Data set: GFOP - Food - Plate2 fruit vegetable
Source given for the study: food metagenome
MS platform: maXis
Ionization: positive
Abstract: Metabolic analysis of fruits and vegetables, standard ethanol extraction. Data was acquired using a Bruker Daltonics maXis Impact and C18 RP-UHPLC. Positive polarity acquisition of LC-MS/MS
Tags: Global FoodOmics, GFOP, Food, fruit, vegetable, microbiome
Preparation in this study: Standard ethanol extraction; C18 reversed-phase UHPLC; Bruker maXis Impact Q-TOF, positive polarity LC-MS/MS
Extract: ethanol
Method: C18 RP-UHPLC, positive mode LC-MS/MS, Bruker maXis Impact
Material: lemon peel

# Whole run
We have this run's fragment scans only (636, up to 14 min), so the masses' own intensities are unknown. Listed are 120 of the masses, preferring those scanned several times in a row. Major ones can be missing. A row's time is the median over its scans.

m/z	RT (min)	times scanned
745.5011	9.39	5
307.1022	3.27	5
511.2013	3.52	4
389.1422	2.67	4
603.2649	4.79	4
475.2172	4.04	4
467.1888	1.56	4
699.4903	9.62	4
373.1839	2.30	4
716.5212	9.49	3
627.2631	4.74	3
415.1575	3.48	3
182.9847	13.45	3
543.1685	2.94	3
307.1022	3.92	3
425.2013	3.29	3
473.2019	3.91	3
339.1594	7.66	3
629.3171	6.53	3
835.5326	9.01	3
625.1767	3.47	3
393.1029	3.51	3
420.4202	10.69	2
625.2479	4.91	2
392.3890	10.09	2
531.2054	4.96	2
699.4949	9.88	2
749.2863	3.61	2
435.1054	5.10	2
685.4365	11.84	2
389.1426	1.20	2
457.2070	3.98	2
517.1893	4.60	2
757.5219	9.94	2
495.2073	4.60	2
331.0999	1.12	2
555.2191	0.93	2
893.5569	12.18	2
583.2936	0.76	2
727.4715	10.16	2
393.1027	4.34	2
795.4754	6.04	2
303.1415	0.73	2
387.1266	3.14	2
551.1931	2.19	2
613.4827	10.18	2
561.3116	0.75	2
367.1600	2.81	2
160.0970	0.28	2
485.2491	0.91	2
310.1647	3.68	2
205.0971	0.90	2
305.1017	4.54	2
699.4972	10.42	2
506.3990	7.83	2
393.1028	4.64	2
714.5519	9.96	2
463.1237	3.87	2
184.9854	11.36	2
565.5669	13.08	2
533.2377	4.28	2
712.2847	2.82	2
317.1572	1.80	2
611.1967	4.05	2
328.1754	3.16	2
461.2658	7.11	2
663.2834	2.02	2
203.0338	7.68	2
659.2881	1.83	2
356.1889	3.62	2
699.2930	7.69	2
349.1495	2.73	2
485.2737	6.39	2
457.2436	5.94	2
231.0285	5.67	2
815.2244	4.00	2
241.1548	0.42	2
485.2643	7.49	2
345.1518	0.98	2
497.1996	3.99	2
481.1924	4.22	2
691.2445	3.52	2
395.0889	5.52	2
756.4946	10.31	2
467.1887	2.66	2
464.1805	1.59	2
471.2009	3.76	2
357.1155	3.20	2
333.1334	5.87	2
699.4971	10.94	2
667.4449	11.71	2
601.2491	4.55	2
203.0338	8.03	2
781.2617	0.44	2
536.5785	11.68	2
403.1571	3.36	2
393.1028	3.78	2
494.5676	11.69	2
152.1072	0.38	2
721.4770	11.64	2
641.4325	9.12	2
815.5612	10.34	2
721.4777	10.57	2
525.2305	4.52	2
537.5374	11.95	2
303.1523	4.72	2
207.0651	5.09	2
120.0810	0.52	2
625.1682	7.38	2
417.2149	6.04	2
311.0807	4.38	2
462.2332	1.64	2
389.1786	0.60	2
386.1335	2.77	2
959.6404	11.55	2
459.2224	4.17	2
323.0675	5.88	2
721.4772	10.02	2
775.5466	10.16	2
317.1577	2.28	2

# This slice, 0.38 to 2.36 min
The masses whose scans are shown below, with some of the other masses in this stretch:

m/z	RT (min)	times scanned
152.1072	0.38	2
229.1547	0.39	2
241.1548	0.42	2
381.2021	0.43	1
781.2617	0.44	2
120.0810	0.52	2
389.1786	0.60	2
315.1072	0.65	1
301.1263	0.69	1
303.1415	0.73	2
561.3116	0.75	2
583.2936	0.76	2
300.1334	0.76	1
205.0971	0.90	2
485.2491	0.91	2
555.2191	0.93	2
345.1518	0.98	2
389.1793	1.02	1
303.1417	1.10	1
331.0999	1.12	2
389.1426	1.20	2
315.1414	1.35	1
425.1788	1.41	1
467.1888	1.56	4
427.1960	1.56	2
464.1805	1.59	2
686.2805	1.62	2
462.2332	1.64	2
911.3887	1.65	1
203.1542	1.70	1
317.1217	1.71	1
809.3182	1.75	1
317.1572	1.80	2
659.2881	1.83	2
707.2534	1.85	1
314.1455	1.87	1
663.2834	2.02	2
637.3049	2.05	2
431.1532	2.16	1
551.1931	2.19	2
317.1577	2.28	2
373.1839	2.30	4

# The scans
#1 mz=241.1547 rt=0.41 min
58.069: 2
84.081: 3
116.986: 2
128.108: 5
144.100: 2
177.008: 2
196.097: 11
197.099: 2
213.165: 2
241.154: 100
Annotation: Tentative composition C12H21N2O3+. This scan alone may not settle the call.

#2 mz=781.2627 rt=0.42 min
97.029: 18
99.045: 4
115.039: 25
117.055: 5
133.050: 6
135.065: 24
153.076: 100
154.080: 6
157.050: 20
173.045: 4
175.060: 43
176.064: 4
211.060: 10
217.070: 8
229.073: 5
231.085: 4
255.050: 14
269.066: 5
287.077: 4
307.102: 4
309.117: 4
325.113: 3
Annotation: Tentative composition C29H49O24+. (p = 0.55).
Annotated peaks:
  m/z 97.029 C5H5O2+
  m/z 99.045 C5H7O2+
  m/z 115.039 C5H7O3+
  m/z 117.055 C5H9O3+
  m/z 133.050 C5H9O4+
  m/z 135.065 C5H11O4+
  m/z 153.076 C5H13O5+
  m/z 157.050 C7H9O4+
  m/z 173.045 C7H9O5+
  m/z 175.060 C7H11O5+
  m/z 211.060 C10H11O5+
  m/z 217.070 C9H13O6+
  m/z 255.050 C11H11O7+
  m/z 269.066 C12H13O7+
  m/z 309.117 C12H21O9+

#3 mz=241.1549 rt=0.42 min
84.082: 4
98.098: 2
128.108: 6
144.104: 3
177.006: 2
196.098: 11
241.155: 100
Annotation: Tentative composition C12H21N2O3+. This scan alone may not settle the call.

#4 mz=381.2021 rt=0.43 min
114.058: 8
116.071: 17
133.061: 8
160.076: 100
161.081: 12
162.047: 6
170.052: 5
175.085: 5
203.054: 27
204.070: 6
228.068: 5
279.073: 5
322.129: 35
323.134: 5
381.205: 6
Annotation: Likely formula C19H28N2O6 ([M+H]+, ion C19H29N2O6+). (p = 0.71).
Structure candidates, most likely first:
  C[N+](C)(C)CCc1c[nH]c2ccc(OC3OC(CO)C(O)C(O)C3O)cc12 as [M]+ 0.16
  CCN(C)CCc1c[nH]c2ccc(OC3OC(CO)C(O)C(O)C3O)cc12 as [M+H]+ 0.14
  CC(C)NCCc1c[nH]c2ccc(OC3OC(CO)C(O)C(O)C3O)cc12 as [M+H]+ (in silico) 0.05
  CCN(C)CCc1c[nH]c2cc(OC3OC(CO)C(O)C(O)C3O)ccc12 as [M+H]+ 0.04
  none of these 0.61
Annotated peaks:
  m/z 116.071 C5H10NO2+
  m/z 133.061 C4H9N2O3+
  m/z 160.076 C10H10NO+
  m/z 203.054 C8H11O6+
  m/z 322.129 C16H20NO6+ (C3H9N lost)
  m/z 381.205 precursor

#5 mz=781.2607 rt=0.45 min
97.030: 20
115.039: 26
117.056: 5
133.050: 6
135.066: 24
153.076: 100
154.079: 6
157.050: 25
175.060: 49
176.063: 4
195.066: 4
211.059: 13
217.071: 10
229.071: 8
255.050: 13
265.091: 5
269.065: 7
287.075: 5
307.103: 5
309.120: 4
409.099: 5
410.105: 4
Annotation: Tentative composition C29H49O24+. (p = 0.55).
Annotated peaks:
  m/z 115.039 C5H7O3+
  m/z 133.050 C5H9O4+
  m/z 135.066 C5H11O4+
  m/z 153.076 C5H13O5+
  m/z 157.050 C7H9O4+
  m/z 175.060 C7H11O5+
  m/z 217.071 C9H13O6+
  m/z 229.071 C10H13O6+
  m/z 255.050 C11H11O7+
  m/z 265.091 C10H17O8+
  m/z 269.065 C12H13O7+
  m/z 287.075 C12H15O8+

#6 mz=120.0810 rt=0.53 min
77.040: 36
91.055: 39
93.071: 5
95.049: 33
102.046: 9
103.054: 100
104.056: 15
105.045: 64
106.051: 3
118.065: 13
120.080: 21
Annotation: The ion is C8H10N+.

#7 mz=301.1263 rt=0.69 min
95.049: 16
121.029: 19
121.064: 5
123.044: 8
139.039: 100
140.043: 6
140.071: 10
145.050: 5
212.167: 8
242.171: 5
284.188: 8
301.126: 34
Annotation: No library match. No formula scored well. Low-mass fragments fit 139.039 C7H7O3+, 123.044 C7H7O2+, 95.049 C6H7O+.

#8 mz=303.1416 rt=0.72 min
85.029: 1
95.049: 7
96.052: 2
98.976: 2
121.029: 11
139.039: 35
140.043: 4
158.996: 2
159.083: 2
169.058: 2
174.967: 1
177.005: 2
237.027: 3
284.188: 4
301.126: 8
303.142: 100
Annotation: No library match. Tentative formulas, best first: C12H24NaO7+, score 0.14. Low-mass fragments fit 95.049 C6H7O+.

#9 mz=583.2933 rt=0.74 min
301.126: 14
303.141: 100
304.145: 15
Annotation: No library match. No formula scored well.

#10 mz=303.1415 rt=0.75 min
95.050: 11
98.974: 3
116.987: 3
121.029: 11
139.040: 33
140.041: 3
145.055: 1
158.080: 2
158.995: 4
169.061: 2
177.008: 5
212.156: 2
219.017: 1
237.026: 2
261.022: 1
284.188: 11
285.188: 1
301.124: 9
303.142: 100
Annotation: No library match. No formula scored well. Low-mass fragments fit 169.061 C7H9N2O3+, 95.050 C6H7O+.

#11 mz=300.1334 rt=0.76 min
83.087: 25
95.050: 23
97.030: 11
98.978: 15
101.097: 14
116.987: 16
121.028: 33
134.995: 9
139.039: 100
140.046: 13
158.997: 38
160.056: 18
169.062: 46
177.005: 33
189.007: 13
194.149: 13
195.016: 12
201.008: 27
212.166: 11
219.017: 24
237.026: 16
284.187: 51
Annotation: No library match. No formula scored well. Low-mass fragments fit 139.039 C7H7O3+, 121.028 C7H5O2+.

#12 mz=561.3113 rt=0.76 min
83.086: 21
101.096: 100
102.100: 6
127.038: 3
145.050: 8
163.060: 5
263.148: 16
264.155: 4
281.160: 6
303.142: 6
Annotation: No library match. No formula scored well. Low-mass fragments fit 163.060 C6H11O5+, 145.050 C6H9O4+, 101.096 C6H13O+.

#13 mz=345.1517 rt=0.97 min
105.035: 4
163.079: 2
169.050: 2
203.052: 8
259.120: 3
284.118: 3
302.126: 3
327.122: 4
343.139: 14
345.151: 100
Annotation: The ion is C14H26NaO8+. This scan alone may not settle the call.

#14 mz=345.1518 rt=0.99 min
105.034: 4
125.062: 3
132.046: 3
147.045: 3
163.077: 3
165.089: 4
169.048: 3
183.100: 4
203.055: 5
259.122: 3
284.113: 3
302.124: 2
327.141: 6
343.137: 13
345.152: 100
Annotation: Likely formula C14H26O8 ([M+Na]+, ion C14H26NaO8+).

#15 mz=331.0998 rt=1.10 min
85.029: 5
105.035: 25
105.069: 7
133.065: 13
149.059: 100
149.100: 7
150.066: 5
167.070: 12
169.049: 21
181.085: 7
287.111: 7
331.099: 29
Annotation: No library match. Tentative formulas, best first: C18H19O4S+, score 0.53. The first would be C18H18O4S as [M+H]+. Under C18H19O4S+: assigned product ions: 287.111 C17H19O2S+, 181.085 C10H13O3+, 169.049 C8H9O4+, 167.070 C9H11O3+, 149.059 C9H9O2+, 133.065 C9H9O+, 105.069 C8H9+, 85.029 C4H5O2+.

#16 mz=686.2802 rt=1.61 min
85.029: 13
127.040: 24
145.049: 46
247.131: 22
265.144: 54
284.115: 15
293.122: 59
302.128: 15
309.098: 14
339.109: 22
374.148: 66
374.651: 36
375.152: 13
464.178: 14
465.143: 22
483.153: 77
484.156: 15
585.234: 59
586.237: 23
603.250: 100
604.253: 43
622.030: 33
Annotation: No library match. No formula scored well. Low-mass fragments fit 145.049 C6H9O4+, 85.029 C4H5O2+.

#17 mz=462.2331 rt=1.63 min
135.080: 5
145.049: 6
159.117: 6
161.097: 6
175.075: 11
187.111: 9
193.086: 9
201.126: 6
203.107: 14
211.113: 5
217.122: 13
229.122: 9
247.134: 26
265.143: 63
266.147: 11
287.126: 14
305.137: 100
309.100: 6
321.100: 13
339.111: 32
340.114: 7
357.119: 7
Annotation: Likely formula C21H32O10 ([M+NH4]+, ion C21H36NO10+). Much of the strong signal is not assigned to this ion.

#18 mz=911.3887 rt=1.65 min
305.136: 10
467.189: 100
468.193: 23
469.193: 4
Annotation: Elutes with scan 17, and the two masses fit one molecule, C21H32O10, as [M+NH4]+ there and [2M+Na]+ here. That would make the ion C42H64NaO20+.
Annotated peaks:
  m/z 305.136 C15H22NaO5+
  m/z 467.189 C21H32NaO10+

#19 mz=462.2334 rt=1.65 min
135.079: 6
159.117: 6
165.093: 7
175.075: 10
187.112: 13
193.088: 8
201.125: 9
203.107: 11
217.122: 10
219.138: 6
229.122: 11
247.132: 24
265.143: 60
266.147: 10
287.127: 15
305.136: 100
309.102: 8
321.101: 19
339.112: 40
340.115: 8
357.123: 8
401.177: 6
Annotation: Likely formula C21H32O10 ([M+NH4]+, ion C21H36NO10+). Much of the strong signal is not assigned to this ion.

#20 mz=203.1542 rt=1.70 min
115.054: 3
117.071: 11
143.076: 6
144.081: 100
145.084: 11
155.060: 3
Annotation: Tentative composition C13H19N2+. The call may need more than this one scan. (p = 0.73).
Structure candidates for C13H19N2 [M]+, most likely first:
  N,N,N-trimethyltryptamine, C[N+](C)(C)CCc1c[nH]c2ccccc12 0.23
  none of these 0.77
Annotated peaks:
  m/z 117.071 C9H9+ (C4H10N2 lost)
  m/z 144.081 C10H10N+ (C3H9N lost)

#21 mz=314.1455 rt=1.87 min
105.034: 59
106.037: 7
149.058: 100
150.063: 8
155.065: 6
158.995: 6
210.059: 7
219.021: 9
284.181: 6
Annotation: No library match. No formula scored well.

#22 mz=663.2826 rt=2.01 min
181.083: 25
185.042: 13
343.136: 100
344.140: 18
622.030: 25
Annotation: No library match. No formula scored well.

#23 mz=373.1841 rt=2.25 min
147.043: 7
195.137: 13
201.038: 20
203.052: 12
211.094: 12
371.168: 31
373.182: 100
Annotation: Likely formula C16H30O8 ([M+Na]+, ion C16H30NaO8+). (p = 0.95). Likely class: Fatty Acyls.
Annotated peaks:
  m/z 147.043 C9H7O2+
  m/z 201.038 C6H10NaO6+
  m/z 203.052 C6H12NaO6+
  m/z 211.094 C9H16NaO4+
  m/z 373.182 precursor

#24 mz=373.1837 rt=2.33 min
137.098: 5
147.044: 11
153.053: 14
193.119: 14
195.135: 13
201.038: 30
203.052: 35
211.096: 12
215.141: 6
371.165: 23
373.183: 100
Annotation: Likely formula C16H30O8 ([M+Na]+, ion C16H30NaO8+).

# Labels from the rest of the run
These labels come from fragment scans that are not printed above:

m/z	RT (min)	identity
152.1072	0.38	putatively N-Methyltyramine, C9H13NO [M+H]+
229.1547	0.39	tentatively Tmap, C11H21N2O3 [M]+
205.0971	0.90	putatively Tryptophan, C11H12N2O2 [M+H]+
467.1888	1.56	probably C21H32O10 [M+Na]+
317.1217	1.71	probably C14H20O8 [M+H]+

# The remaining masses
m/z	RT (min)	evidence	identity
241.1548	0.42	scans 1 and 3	tentatively C12H21N2O3+
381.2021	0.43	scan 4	probably C19H28N2O6 [M+H]+
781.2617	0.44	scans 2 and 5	tentatively C29H49O24+
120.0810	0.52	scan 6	probably C8H10N+
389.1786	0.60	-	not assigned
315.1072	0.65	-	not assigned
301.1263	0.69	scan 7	not assigned
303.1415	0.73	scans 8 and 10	not assigned
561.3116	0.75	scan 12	not assigned
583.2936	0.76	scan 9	not assigned
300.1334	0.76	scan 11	not assigned
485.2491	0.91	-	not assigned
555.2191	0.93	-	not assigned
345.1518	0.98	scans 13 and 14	probably C14H26O8 [M+Na]+
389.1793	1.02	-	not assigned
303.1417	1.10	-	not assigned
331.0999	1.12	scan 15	not assigned
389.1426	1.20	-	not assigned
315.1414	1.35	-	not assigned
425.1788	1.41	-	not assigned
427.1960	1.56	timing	probably [M+H-H2O]+ of the molecule that gives 462.2332 (C21H32O10)
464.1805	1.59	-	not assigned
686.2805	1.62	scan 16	not assigned
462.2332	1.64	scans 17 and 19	probably C21H32O10 [M+NH4]+ (the spectrum may be mixed)
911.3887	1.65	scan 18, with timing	probably [2M+Na]+ of the molecule that gives 462.2332 (C21H32O10)
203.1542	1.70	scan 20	tentatively C13H19N2+
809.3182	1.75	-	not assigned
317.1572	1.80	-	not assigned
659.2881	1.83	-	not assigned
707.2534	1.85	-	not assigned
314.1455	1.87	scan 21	not assigned
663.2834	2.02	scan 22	not assigned
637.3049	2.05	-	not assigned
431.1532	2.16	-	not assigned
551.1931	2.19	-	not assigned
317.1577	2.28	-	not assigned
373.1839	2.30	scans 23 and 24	probably C16H30O8 [M+Na]+

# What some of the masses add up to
- At 1.64 min, 3 masses probably come from one molecule, C21H32O10: 462.2332 [M+NH4]+, 427.1960 [M+H-H2O]+ and 911.3887 [2M+Na]+.